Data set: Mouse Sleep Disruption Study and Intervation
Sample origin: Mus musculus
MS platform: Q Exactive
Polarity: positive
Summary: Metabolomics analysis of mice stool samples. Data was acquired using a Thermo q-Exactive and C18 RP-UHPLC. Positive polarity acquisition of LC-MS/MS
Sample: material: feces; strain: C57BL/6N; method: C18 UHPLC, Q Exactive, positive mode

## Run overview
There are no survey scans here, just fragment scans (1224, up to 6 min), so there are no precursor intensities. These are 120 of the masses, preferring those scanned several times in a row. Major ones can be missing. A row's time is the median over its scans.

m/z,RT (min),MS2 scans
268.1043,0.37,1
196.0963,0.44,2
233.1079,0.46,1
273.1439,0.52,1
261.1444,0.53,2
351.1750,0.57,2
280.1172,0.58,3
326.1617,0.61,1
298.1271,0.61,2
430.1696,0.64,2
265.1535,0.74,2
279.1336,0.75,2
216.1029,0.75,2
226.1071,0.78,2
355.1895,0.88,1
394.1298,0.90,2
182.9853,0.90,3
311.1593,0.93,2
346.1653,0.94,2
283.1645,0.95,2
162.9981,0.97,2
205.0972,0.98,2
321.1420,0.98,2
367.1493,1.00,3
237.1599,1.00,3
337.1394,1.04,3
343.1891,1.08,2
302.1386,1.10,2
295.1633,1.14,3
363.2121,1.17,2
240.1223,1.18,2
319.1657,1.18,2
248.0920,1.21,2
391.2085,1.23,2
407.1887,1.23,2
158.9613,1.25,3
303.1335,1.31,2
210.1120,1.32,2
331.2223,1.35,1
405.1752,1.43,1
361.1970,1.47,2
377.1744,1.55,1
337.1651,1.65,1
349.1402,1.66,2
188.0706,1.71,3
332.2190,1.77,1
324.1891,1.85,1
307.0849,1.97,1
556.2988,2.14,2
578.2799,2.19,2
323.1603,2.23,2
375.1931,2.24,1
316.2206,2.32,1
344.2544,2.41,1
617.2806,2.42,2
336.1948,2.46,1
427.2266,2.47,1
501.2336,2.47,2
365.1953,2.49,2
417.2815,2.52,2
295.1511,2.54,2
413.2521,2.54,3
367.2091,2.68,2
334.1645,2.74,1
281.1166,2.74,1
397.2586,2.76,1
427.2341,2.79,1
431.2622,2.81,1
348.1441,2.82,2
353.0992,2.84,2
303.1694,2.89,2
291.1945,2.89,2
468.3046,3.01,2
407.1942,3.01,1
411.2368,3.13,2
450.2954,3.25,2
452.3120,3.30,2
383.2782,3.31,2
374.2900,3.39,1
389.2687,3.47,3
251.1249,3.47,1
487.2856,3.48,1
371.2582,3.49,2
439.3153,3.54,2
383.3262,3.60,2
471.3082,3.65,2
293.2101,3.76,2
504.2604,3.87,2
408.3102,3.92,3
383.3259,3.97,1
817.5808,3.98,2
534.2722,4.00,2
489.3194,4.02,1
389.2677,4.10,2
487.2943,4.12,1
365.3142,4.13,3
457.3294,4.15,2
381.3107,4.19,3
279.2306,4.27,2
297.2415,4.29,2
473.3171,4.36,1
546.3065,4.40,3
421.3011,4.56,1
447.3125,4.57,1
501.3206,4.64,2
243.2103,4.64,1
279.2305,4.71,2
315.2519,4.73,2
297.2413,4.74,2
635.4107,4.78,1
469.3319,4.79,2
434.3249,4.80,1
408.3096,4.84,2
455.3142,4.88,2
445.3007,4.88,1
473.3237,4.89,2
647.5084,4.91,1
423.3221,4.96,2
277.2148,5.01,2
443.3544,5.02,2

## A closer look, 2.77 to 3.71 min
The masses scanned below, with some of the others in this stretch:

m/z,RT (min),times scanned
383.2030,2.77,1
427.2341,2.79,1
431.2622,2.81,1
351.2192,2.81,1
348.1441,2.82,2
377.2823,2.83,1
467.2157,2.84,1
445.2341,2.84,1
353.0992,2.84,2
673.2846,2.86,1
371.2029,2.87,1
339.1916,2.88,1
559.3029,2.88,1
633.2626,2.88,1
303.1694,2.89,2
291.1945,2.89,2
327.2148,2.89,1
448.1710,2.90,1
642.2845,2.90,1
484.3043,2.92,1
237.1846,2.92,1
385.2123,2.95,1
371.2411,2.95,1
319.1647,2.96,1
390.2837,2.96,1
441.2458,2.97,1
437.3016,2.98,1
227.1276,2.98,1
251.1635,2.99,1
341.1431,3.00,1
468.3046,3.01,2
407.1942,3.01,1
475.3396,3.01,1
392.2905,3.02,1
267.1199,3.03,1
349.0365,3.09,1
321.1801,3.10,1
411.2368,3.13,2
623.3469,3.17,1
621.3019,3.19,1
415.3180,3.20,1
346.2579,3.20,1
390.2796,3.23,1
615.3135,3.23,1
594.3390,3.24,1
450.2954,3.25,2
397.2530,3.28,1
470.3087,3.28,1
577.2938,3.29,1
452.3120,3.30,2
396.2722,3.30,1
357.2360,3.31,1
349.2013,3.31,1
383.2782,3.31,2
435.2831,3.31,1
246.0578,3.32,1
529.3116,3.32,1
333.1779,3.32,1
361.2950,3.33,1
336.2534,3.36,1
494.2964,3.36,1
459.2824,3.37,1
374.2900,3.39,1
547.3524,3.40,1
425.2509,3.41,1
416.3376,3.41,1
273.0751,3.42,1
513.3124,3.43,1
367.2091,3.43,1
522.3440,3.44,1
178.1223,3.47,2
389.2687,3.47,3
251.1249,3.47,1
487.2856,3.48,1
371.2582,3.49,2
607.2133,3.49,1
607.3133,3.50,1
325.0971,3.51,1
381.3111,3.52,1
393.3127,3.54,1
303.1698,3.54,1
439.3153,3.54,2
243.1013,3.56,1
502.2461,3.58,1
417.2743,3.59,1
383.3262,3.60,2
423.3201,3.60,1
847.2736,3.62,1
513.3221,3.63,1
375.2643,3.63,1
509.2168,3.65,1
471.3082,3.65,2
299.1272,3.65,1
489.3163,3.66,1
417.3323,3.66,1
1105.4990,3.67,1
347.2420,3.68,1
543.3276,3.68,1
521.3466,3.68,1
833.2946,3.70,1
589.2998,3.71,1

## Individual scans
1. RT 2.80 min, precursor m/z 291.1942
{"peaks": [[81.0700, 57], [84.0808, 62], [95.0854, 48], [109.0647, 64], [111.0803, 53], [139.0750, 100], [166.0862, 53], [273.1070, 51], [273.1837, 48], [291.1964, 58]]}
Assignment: Neutral losses: H2O to 273.1837. Low-mass fragments fit 95.0854 C7H11+, 84.0808 C5H10N+, 81.0700 C6H9+.

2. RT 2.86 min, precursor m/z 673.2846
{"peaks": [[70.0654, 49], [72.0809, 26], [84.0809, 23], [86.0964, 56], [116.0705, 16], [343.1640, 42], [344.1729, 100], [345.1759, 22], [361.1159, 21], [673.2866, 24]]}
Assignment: Tentative composition C34H42N4NaO9+. A better scan would help confirm this. Confidence 0.72.
Assigned peaks: m/z 673.2866 precursor | m/z 116.0705 C5H10NO2+ | m/z 86.0964 C5H12N+ | m/z 84.0809 C5H10N+ | m/z 72.0809 C4H10N+ | m/z 70.0654 C4H8N+

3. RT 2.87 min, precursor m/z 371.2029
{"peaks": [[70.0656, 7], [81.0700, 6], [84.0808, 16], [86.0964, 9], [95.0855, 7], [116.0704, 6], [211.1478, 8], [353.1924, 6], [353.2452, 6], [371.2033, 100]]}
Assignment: Neutral losses: H2O to 353.1924. Low-mass fragments fit 116.0704 C5H10NO2+, 95.0855 C7H11+, 86.0964 C5H12N+, 84.0808 C5H10N+, 81.0700 C6H9+, 70.0656 C4H8N+.

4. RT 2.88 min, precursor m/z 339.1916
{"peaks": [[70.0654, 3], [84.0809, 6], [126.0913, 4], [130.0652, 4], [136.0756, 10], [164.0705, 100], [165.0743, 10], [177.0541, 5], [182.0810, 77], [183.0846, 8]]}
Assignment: Tentative composition C20H28NaO3+. Another ion of the same compound would help confirm this. Some main peaks are unassigned, so the spectrum may be mixed.

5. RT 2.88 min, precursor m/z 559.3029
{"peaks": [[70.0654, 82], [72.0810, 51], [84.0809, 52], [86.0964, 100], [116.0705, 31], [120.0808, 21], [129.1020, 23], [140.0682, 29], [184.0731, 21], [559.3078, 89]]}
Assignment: Low-mass fragments fit 120.0808 C8H10N+, 116.0705 C5H10NO2+, 86.0964 C5H12N+, 84.0809 C5H10N+, 72.0810 C4H10N+, 70.0654 C4H8N+.

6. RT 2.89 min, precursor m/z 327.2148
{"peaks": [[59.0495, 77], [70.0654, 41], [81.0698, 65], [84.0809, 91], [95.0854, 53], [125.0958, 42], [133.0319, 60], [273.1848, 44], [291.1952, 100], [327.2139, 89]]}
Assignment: Neutral losses: 2 H2O to 291.1952, 3 H2O to 273.1848. Low-mass fragments fit 95.0854 C7H11+, 84.0809 C5H10N+, 81.0698 C6H9+, 70.0654 C4H8N+, 59.0495 C3H7O+.

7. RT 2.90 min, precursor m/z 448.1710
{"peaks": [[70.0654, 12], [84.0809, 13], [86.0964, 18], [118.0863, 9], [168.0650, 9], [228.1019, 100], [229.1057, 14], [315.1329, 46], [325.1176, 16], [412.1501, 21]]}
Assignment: Tentative composition C24H27NNaO6+. Another ion of the same compound would help confirm this. Confidence 0.78.
Assigned peaks: m/z 325.1176 C21H18NaO2+ | m/z 228.1019 C14H14NO2+ | m/z 168.0650 C8H10NO3+ | m/z 118.0863 C5H12NO2+ | m/z 86.0964 C5H12N+ | m/z 84.0809 C5H10N+ | m/z 70.0654 C4H8N+

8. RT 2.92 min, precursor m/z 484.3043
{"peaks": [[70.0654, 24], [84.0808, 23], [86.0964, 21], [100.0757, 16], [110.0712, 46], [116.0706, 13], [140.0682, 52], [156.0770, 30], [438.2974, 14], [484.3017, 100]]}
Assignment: Tentative composition C24H42N3O7+. A better scan would help confirm this. Confidence 0.55.
Assigned peaks: m/z 484.3017 precursor | m/z 438.2974 C23H40N3O5+ (loss of CH2O2) | m/z 156.0770 C6H10N3O2+ | m/z 116.0706 C5H10NO2+ | m/z 110.0712 C5H8N3+ | m/z 100.0757 C5H10NO+ | m/z 86.0964 C5H12N+ | m/z 84.0808 C5H10N+ | m/z 70.0654 C4H8N+

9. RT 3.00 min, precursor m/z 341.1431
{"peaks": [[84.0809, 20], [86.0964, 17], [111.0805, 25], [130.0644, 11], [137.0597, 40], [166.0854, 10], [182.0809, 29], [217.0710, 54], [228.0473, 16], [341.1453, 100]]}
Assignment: Low-mass fragments fit 130.0644 C9H8N+, 86.0964 C5H12N+, 84.0809 C5H10N+.

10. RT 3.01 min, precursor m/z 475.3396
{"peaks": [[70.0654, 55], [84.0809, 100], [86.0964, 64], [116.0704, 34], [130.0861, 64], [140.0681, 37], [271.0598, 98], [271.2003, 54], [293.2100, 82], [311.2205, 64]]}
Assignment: Low-mass fragments fit 116.0704 C5H10NO2+, 86.0964 C5H12N+, 84.0809 C5H10N+, 70.0654 C4H8N+.

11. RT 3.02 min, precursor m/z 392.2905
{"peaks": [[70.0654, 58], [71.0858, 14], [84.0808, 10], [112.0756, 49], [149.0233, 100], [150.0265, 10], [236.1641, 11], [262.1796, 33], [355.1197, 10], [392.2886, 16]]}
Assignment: Low-mass fragments fit 84.0808 C5H10N+, 71.0858 C5H11+, 70.0654 C4H8N+.

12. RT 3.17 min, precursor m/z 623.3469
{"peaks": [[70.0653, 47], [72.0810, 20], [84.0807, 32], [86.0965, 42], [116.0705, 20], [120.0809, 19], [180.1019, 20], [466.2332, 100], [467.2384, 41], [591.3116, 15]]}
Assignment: Low-mass fragments fit 120.0809 C8H10N+, 116.0705 C5H10NO2+, 86.0965 C5H12N+, 84.0807 C5H10N+, 72.0810 C4H10N+, 70.0653 C4H8N+.

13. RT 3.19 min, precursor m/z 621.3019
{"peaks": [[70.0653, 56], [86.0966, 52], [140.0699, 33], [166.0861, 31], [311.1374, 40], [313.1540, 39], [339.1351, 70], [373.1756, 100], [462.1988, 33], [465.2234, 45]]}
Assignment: Low-mass fragments fit 86.0966 C5H12N+, 70.0653 C4H8N+. Ranked ion formulas (unconfirmed): C31H45N2O11+, score 0.13.

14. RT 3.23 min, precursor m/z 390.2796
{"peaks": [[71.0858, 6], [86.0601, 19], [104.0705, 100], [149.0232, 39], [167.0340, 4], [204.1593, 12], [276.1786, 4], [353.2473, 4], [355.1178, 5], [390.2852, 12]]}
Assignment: Low-mass fragments fit 104.0705 C4H10NO2+, 86.0601 C4H8NO+, 71.0858 C5H11+.

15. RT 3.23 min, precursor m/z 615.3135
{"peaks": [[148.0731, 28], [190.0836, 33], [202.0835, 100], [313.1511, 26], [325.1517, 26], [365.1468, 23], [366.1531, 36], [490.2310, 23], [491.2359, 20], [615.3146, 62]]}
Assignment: [M+Na]+ of C33H44N4O6; best candidate, uncertain: Urobilinogen, CCC1=C(C)C(Cc2[nH]c(Cc3[nH]c(CC4NC(=O)C(C)=C4CC)c(C)c3CCC(=O)O)c(CCC(=O)O)c2C)NC1=O. Confidence 0.64. Likely class: Tetrapyrroles and derivatives.
Assigned peaks: m/z 615.3146 precursor | m/z 491.2359 C32H31N2O3+ | m/z 202.0835 C10H13NNaO2+ | m/z 190.0836 C9H13NNaO2+ | m/z 148.0731 C7H11NNaO+
Ranked candidates for C33H44N4O6 [M+Na]+: Urobilinogen, CCC1=C(C)C(Cc2[nH]c(Cc3[nH]c(CC4NC(=O)C(C)=C4CC)c(C)c3CCC(=O)O)c(CCC(=O)O)c2C)NC1=O, p=64% | CCC1=C(C)C(Cc2[nH]c(Cc3[nH]c(CC4NC(=O)C(CC)=C4C)c(C)c3CCC(=O)O)c(CCC(=O)O)c2C)NC1=O, p=4% | something else, p=32%

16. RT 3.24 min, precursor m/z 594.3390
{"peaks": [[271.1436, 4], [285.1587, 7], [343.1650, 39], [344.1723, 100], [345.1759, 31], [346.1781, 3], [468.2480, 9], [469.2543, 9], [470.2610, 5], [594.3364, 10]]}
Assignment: Ranked ion formulas (unconfirmed): C28H53NO10P+, score 0.20.

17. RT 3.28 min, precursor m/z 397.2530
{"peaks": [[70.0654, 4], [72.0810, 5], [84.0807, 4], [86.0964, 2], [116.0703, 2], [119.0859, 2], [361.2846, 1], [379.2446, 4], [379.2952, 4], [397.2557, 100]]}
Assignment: Neutral losses: H2O to 379.2446. Low-mass fragments fit 119.0859 C9H11+, 116.0703 C5H10NO2+, 86.0964 C5H12N+, 84.0807 C5H10N+, 72.0810 C4H10N+, 70.0654 C4H8N+. Ranked ion formulas (unconfirmed): C17H37N2O8+, score 0.23.

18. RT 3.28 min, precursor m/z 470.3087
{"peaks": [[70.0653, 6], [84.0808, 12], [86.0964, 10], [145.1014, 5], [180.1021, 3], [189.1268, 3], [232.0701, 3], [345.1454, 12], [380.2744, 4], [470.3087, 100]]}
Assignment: Low-mass fragments fit 145.1014 C11H13+, 86.0964 C5H12N+, 84.0808 C5H10N+, 70.0653 C4H8N+.

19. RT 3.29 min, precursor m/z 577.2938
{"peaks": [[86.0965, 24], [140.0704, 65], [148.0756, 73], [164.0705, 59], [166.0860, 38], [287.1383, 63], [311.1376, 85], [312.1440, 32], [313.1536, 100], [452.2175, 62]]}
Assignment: Tentative composition C27H41N6O8+. This spectrum alone may not be enough to confirm it. Confidence 0.69.
Assigned peaks: m/z 452.2175 C25H30N3O5+ | m/z 313.1536 C18H21N2O3+ | m/z 311.1376 C18H19N2O3+ | m/z 287.1383 C16H19N2O3+ | m/z 166.0860 C9H12NO2+ | m/z 164.0705 C9H10NO2+ | m/z 148.0756 C9H10NO+ | m/z 140.0704 C7H10NO2+ | m/z 86.0965 C5H12N+

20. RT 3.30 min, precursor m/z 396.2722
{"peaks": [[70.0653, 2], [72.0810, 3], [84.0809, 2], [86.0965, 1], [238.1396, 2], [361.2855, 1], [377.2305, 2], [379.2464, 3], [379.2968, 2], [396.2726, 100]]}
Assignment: Tentative composition C20H39NNaO5+. Another ion of the same compound would help confirm this. Confidence 0.73.
Assigned peaks: m/z 396.2726 precursor | m/z 379.2464 C20H36NaO5+ (loss of NH3) | m/z 238.1396 C11H21NNaO3+ | m/z 86.0965 C5H12N+ | m/z 84.0809 C5H10N+ | m/z 72.0810 C4H10N+ | m/z 70.0653 C4H8N+

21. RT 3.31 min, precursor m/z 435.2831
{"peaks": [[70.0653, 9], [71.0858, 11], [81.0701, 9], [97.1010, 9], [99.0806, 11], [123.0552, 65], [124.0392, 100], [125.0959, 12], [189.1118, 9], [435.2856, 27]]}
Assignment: Tentative composition C24H39N2O5+. A better scan would help confirm this. Confidence 0.68.
Assigned peaks: m/z 435.2856 precursor | m/z 189.1118 C9H17O4+ | m/z 125.0959 C8H13O+ | m/z 124.0392 C6H6NO2+ | m/z 123.0552 C6H7N2O+ | m/z 99.0806 C6H11O+ | m/z 97.1010 C7H13+ | m/z 81.0701 C6H9+ | m/z 71.0858 C5H11+ | m/z 70.0653 C4H8N+

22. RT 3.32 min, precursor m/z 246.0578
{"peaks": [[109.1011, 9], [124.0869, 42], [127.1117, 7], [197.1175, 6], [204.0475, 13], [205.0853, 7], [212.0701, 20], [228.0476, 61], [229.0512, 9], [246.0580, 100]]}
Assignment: Likely formula C13H11NO2S ([M+H]+, ion C13H12NO2S+). A better scan would help confirm this. Confidence 0.91.
Assigned peaks: m/z 246.0580 precursor | m/z 228.0476 C13H10NOS+ (loss of H2O) | m/z 212.0701 C13H10NO2+ (loss of H2S) | m/z 204.0475 C11H10NOS+ (loss of C2H2O)

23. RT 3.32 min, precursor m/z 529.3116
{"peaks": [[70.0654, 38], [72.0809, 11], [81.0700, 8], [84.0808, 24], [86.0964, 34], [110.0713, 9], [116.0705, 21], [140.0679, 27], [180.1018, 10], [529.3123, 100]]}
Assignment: Low-mass fragments fit 116.0705 C5H10NO2+, 86.0964 C5H12N+, 84.0808 C5H10N+, 81.0700 C6H9+, 72.0809 C4H10N+, 70.0654 C4H8N+.

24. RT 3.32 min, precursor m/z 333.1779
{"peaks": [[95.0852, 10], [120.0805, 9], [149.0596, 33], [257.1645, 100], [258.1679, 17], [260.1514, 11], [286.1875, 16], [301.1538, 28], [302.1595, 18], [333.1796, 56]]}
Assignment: Tentative composition C18H25N2O4+. Confidence 0.59.
Assigned peaks: m/z 333.1796 precursor | m/z 301.1538 C17H21N2O3+ (loss of CH4O) | m/z 260.1514 C15H20N2O2+• | m/z 257.1645 C16H21N2O+ (loss of C2H4O3) | m/z 149.0596 C9H9O2+ | m/z 120.0805 C8H10N+ | m/z 95.0852 C7H11+

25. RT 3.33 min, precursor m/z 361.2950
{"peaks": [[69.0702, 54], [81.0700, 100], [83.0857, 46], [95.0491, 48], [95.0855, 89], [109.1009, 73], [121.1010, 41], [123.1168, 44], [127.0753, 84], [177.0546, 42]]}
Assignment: Low-mass fragments fit 123.1168 C9H15+, 121.1010 C9H13+, 109.1009 C8H13+, 95.0855 C7H11+, 83.0857 C6H11+, 81.0700 C6H9+, 69.0702 C5H9+.

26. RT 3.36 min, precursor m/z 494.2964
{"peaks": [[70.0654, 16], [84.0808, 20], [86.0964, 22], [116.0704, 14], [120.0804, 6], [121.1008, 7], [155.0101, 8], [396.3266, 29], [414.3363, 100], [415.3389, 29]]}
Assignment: Likely formula C27H43NO5S ([M+H]+, ion C27H44NO5S+). A better scan would help confirm this. Confidence 0.74.
Assigned peaks: m/z 414.3363 C27H44NO2+ (loss of SO3) | m/z 396.3266 C27H42NO+ (loss of H2O4S) | m/z 121.1008 C9H13+ | m/z 120.0804 C8H10N+ | m/z 116.0704 C5H10NO2+ | m/z 86.0964 C5H12N+ | m/z 84.0808 C5H10N+ | m/z 70.0654 C4H8N+

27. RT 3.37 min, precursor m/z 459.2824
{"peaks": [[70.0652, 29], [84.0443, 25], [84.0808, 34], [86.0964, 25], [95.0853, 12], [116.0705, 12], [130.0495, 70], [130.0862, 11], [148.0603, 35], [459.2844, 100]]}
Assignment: Low-mass fragments fit 130.0495 C5H8NO3+, 116.0705 C5H10NO2+, 95.0853 C7H11+, 86.0964 C5H12N+, 84.0808 C5H10N+, 84.0443 C4H6NO+, 70.0652 C4H8N+.

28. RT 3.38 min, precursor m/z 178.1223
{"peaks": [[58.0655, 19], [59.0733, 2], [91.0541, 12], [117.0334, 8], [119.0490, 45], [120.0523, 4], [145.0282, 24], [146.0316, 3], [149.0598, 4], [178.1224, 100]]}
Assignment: Likely formula C11H16NO ([M]+, ion C11H16NO+). A better scan would help confirm this. Confidence 0.77.
Assigned peaks: m/z 178.1224 precursor | m/z 119.0490 C8H7O+ (loss of C3H9N) | m/z 91.0541 C7H7+ (loss of C4H9NO) | m/z 58.0655 C3H8N+
Ranked candidates for C11H16NO [M]+: (3-formylphenyl)methyl-trimethylazanium, C[N+](C)(C)Cc1cccc(C=O)c1, p=23% | trimethyl(phenacyl)azanium, C[N+](C)(C)CC(=O)c1ccccc1, p=13% | (2-formylphenyl)methyl-trimethylazanium, C[N+](C)(C)Cc1ccccc1C=O, p=8% | (4-formylphenyl)methyl-trimethylazanium, C[N+](C)(C)Cc1ccc(C=O)cc1, p=3% | something else, p=53%

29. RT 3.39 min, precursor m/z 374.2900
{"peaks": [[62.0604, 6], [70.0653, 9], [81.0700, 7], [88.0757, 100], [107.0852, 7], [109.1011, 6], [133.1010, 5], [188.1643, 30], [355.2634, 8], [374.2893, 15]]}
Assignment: Likely formula C20H39NO5 ([M+H]+, ion C20H40NO5+). A better scan would help confirm this. Confidence 0.76.
Assigned peaks: m/z 374.2893 precursor | m/z 188.1643 C10H22NO2+ | m/z 133.1010 C10H13+ | m/z 109.1011 C8H13+ | m/z 107.0852 C8H11+ | m/z 88.0757 C4H10NO+ | m/z 81.0700 C6H9+ | m/z 70.0653 C4H8N+ | m/z 62.0604 C2H8NO+

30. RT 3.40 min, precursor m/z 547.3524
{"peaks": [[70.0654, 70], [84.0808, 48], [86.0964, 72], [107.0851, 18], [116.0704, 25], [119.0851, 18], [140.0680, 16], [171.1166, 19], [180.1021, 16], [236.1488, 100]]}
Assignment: Low-mass fragments fit 171.1166 C13H15+, 119.0851 C9H11+, 116.0704 C5H10NO2+, 107.0851 C8H11+, 86.0964 C5H12N+, 84.0808 C5H10N+, 70.0654 C4H8N+.

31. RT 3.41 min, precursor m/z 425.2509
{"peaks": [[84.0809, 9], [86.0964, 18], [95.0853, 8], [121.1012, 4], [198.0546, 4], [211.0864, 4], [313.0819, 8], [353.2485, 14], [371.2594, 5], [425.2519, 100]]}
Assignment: Low-mass fragments fit 121.1012 C9H13+, 95.0853 C7H11+, 86.0964 C5H12N+, 84.0809 C5H10N+.

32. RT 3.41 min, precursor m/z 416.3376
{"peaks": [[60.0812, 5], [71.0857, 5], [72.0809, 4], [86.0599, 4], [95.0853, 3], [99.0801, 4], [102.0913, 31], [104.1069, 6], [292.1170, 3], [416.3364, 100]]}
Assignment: Tentative composition C23H46NO5+. Confidence 0.85.
Assigned peaks: m/z 416.3364 precursor | m/z 104.1069 C5H14NO+ | m/z 102.0913 C5H12NO+ | m/z 99.0801 C6H11O+ | m/z 95.0853 C7H11+ | m/z 86.0599 C4H8NO+ | m/z 72.0809 C4H10N+ | m/z 71.0857 C5H11+ | m/z 60.0812 C3H10N+

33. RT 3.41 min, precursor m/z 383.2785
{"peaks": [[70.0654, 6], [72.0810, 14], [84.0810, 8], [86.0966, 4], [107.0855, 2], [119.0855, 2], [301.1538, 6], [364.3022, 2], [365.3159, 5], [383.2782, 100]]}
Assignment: Low-mass fragments fit 119.0855 C9H11+, 107.0855 C8H11+, 86.0966 C5H12N+, 84.0810 C5H10N+, 72.0810 C4H10N+, 70.0654 C4H8N+.

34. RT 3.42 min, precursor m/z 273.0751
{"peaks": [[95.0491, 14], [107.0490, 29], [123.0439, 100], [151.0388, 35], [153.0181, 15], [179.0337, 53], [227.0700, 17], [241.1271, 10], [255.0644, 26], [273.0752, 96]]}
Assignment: [M+H]+ of C15H12O5; best candidate, uncertain: BIDD:ER0071, O=C1c2c(O)cc(O)cc2OCC1c1ccc(O)cc1. Confidence 0.51.
Assigned peaks: m/z 273.0752 precursor | m/z 255.0644 C15H11O4+ (loss of H2O) | m/z 227.0700 C14H11O3+ (loss of CH2O2) | m/z 179.0337 C9H7O4+ (loss of C6H6O) | m/z 153.0181 C7H5O4+ | m/z 151.0388 C8H7O3+ | m/z 123.0439 C7H7O2+ | m/z 107.0490 C7H7O+ | m/z 95.0491 C6H7O+
Ranked candidates for C15H12O5 [M+H]+: BIDD:ER0071, O=C1c2c(O)cc(O)cc2OCC1c1ccc(O)cc1, p=51% | 6-Hydroxydihydrodaidzein, O=C1c2cc(O)c(O)cc2OCC1c1ccc(O)cc1, p=18% | 8-Hydroxydihydrodaidzein, O=C1c2ccc(O)c(O)c2OCC1c1ccc(O)cc1, p=5% | 7,8-dihydroxy-3-(4-hydroxyphenyl)-3,4-dihydrochromen-2-one, O=C1Oc2c(ccc(O)c2O)CC1c1ccc(O)cc1, p=4% | something else, p=22%

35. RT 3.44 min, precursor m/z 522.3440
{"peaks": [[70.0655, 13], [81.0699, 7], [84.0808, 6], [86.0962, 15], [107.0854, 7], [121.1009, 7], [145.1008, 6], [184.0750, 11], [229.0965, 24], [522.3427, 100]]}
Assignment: Low-mass fragments fit 145.1008 C11H13+, 121.1009 C9H13+, 107.0854 C8H11+, 86.0962 C5H12N+, 84.0808 C5H10N+, 81.0699 C6H9+, 70.0655 C4H8N+.

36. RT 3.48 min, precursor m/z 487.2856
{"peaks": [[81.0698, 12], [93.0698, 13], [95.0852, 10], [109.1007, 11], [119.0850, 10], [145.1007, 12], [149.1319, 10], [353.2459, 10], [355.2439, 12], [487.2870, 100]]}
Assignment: Neutral losses: C5H8O4 to 355.2439. Low-mass fragments fit 149.1319 C11H17+, 145.1007 C11H13+, 119.0850 C9H11+, 109.1007 C8H13+, 95.0852 C7H11+, 93.0698 C7H9+, 81.0698 C6H9+.

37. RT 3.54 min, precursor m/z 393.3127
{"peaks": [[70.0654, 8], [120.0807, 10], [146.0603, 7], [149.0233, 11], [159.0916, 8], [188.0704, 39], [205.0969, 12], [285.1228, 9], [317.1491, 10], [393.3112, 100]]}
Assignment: Tentative composition C23H41N2O3+. A better scan would help confirm this. Confidence 0.68.
Assigned peaks: m/z 393.3112 precursor | m/z 205.0969 C11H13N2O2+ | m/z 188.0704 C11H10NO2+ | m/z 159.0916 C10H11N2+ | m/z 149.0233 C8H5O3+ | m/z 146.0603 C9H8NO+ | m/z 120.0807 C8H10N+ | m/z 70.0654 C4H8N+

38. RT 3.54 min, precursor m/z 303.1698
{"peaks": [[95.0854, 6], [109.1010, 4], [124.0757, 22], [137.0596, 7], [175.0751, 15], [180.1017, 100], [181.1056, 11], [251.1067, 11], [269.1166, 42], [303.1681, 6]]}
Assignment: Tentative composition C17H23N2O3+. Possibly formed in the source. Confidence 0.53.
Assigned peaks: m/z 303.1681 precursor | m/z 180.1017 C10H14NO2+ | m/z 175.0751 C11H11O2+ | m/z 137.0596 C8H9O2+ | m/z 124.0757 C7H10NO+ | m/z 109.1010 C8H13+ | m/z 95.0854 C7H11+

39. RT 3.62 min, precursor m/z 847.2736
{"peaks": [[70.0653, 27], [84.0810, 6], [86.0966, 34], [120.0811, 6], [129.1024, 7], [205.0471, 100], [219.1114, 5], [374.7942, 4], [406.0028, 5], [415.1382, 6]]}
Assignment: Low-mass fragments fit 120.0811 C8H10N+, 86.0966 C5H12N+, 84.0810 C5H10N+, 70.0653 C4H8N+.

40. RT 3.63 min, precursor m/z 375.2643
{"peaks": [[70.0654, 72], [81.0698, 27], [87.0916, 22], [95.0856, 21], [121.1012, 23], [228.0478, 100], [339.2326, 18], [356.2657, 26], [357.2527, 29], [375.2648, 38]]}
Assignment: Ion formula C22H35N2O3+; adduct and structure open. A better scan would help confirm this. Confidence 0.95.
Assigned peaks: m/z 375.2648 precursor | m/z 357.2527 C22H33N2O2+ (loss of H2O) | m/z 121.1012 C9H13+ | m/z 95.0856 C7H11+ | m/z 87.0916 C4H11N2+ | m/z 81.0698 C6H9+ | m/z 70.0654 C4H8N+

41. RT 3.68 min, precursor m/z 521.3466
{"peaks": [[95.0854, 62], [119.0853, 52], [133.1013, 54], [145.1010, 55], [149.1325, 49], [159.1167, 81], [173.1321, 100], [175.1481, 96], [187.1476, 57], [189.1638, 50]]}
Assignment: Low-mass fragments fit 173.1321 C13H17+, 159.1167 C12H15+, 149.1325 C11H17+, 145.1010 C11H13+, 133.1013 C10H13+, 119.0853 C9H11+, 95.0854 C7H11+.

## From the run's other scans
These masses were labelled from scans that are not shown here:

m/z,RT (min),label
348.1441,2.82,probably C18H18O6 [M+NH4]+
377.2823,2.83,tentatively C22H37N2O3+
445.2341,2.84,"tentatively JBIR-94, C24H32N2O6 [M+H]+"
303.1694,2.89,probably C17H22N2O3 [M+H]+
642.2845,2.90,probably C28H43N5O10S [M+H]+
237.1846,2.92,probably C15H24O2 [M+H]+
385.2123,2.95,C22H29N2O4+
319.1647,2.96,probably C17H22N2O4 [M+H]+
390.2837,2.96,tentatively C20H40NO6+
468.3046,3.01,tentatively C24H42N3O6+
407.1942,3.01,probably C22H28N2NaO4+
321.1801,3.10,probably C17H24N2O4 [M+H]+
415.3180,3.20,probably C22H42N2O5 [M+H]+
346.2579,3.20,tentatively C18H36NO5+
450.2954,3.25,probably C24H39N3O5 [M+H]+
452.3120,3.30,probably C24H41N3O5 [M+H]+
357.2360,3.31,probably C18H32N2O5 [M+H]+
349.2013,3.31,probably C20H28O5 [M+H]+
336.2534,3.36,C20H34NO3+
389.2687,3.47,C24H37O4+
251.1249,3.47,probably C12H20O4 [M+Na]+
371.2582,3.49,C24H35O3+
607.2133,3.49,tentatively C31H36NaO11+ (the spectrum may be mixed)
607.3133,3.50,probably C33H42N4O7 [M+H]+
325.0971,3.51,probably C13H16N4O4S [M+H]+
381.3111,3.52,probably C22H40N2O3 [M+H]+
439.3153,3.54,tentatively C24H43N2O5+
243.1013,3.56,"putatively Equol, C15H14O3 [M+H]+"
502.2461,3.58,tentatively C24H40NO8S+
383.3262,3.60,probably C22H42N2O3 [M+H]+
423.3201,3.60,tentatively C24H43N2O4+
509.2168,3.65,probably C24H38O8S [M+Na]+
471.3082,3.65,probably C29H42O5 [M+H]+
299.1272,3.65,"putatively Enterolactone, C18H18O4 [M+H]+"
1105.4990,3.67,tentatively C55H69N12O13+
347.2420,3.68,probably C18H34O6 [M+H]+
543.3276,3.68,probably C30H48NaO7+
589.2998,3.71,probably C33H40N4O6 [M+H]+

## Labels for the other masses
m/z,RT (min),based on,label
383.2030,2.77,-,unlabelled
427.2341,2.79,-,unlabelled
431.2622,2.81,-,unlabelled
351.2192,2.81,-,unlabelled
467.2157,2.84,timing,probably [M+Na]+ of the molecule that gives 445.2341 (tentatively JBIR-94)
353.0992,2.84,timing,probably [M+Na]+ of the molecule that gives 348.1441 (C18H18O6)
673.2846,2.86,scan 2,tentatively C34H42N4NaO9+
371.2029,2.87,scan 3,unlabelled
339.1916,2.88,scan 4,tentatively C20H28NaO3+ (the spectrum may be mixed)
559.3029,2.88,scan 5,unlabelled
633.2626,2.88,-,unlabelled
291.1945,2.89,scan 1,unlabelled
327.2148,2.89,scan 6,unlabelled
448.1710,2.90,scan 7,tentatively C24H27NNaO6+
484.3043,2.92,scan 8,tentatively C24H42N3O7+
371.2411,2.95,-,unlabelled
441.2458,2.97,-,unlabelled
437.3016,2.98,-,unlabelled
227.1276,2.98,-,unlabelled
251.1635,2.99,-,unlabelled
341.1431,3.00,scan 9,unlabelled
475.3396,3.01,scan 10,unlabelled
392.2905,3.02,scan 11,unlabelled
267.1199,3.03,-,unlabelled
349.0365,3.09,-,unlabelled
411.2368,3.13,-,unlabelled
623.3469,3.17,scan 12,unlabelled
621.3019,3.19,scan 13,unlabelled
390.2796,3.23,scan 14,unlabelled
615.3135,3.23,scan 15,"tentatively Urobilinogen, C33H44N4O6 [M+Na]+"
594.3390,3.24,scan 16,unlabelled
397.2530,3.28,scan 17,unlabelled
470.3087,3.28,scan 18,unlabelled
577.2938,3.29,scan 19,tentatively C27H41N6O8+
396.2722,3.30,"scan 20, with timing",probably [M+Na]+ of the molecule that gives 374.2900 (C20H39NO5)
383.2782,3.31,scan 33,unlabelled
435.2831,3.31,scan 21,tentatively C24H39N2O5+
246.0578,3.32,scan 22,probably C13H11NO2S [M+H]+
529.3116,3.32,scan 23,unlabelled
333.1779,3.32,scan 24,tentatively C18H25N2O4+
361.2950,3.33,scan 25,unlabelled
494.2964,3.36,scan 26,probably C27H43NO5S [M+H]+
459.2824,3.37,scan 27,unlabelled
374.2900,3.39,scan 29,probably C20H39NO5 [M+H]+
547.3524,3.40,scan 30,unlabelled
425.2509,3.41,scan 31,unlabelled
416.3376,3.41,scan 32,tentatively C23H46NO5+
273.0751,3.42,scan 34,"tentatively BIDD:ER0071, C15H12O5 [M+H]+"
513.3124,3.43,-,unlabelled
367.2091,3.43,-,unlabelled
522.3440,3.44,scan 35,unlabelled
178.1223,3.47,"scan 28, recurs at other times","probably C11H16NO [M]+ (perhaps background, or a peak's tail)"
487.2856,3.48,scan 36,unlabelled
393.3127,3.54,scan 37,tentatively C23H41N2O3+
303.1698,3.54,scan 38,tentatively C17H23N2O3+
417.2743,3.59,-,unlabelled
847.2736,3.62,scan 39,unlabelled
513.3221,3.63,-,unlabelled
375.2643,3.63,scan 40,probably C22H35N2O3+
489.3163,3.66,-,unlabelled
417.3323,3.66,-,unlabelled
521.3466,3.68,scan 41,unlabelled
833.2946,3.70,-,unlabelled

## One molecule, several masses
- At 2.82 min, 2 masses probably come from one molecule, C18H18O6: 348.1441 [M+NH4]+ and 353.0992 [M+Na]+.
- At 2.84 min, 2 masses probably come from one molecule, tentatively JBIR-94 (C24H32N2O6): 445.2341 [M+H]+ and 467.2157 [M+Na]+.
- At 3.39 min, 2 masses probably come from one molecule, C20H39NO5: 374.2900 [M+H]+ and 396.2722 [M+Na]+.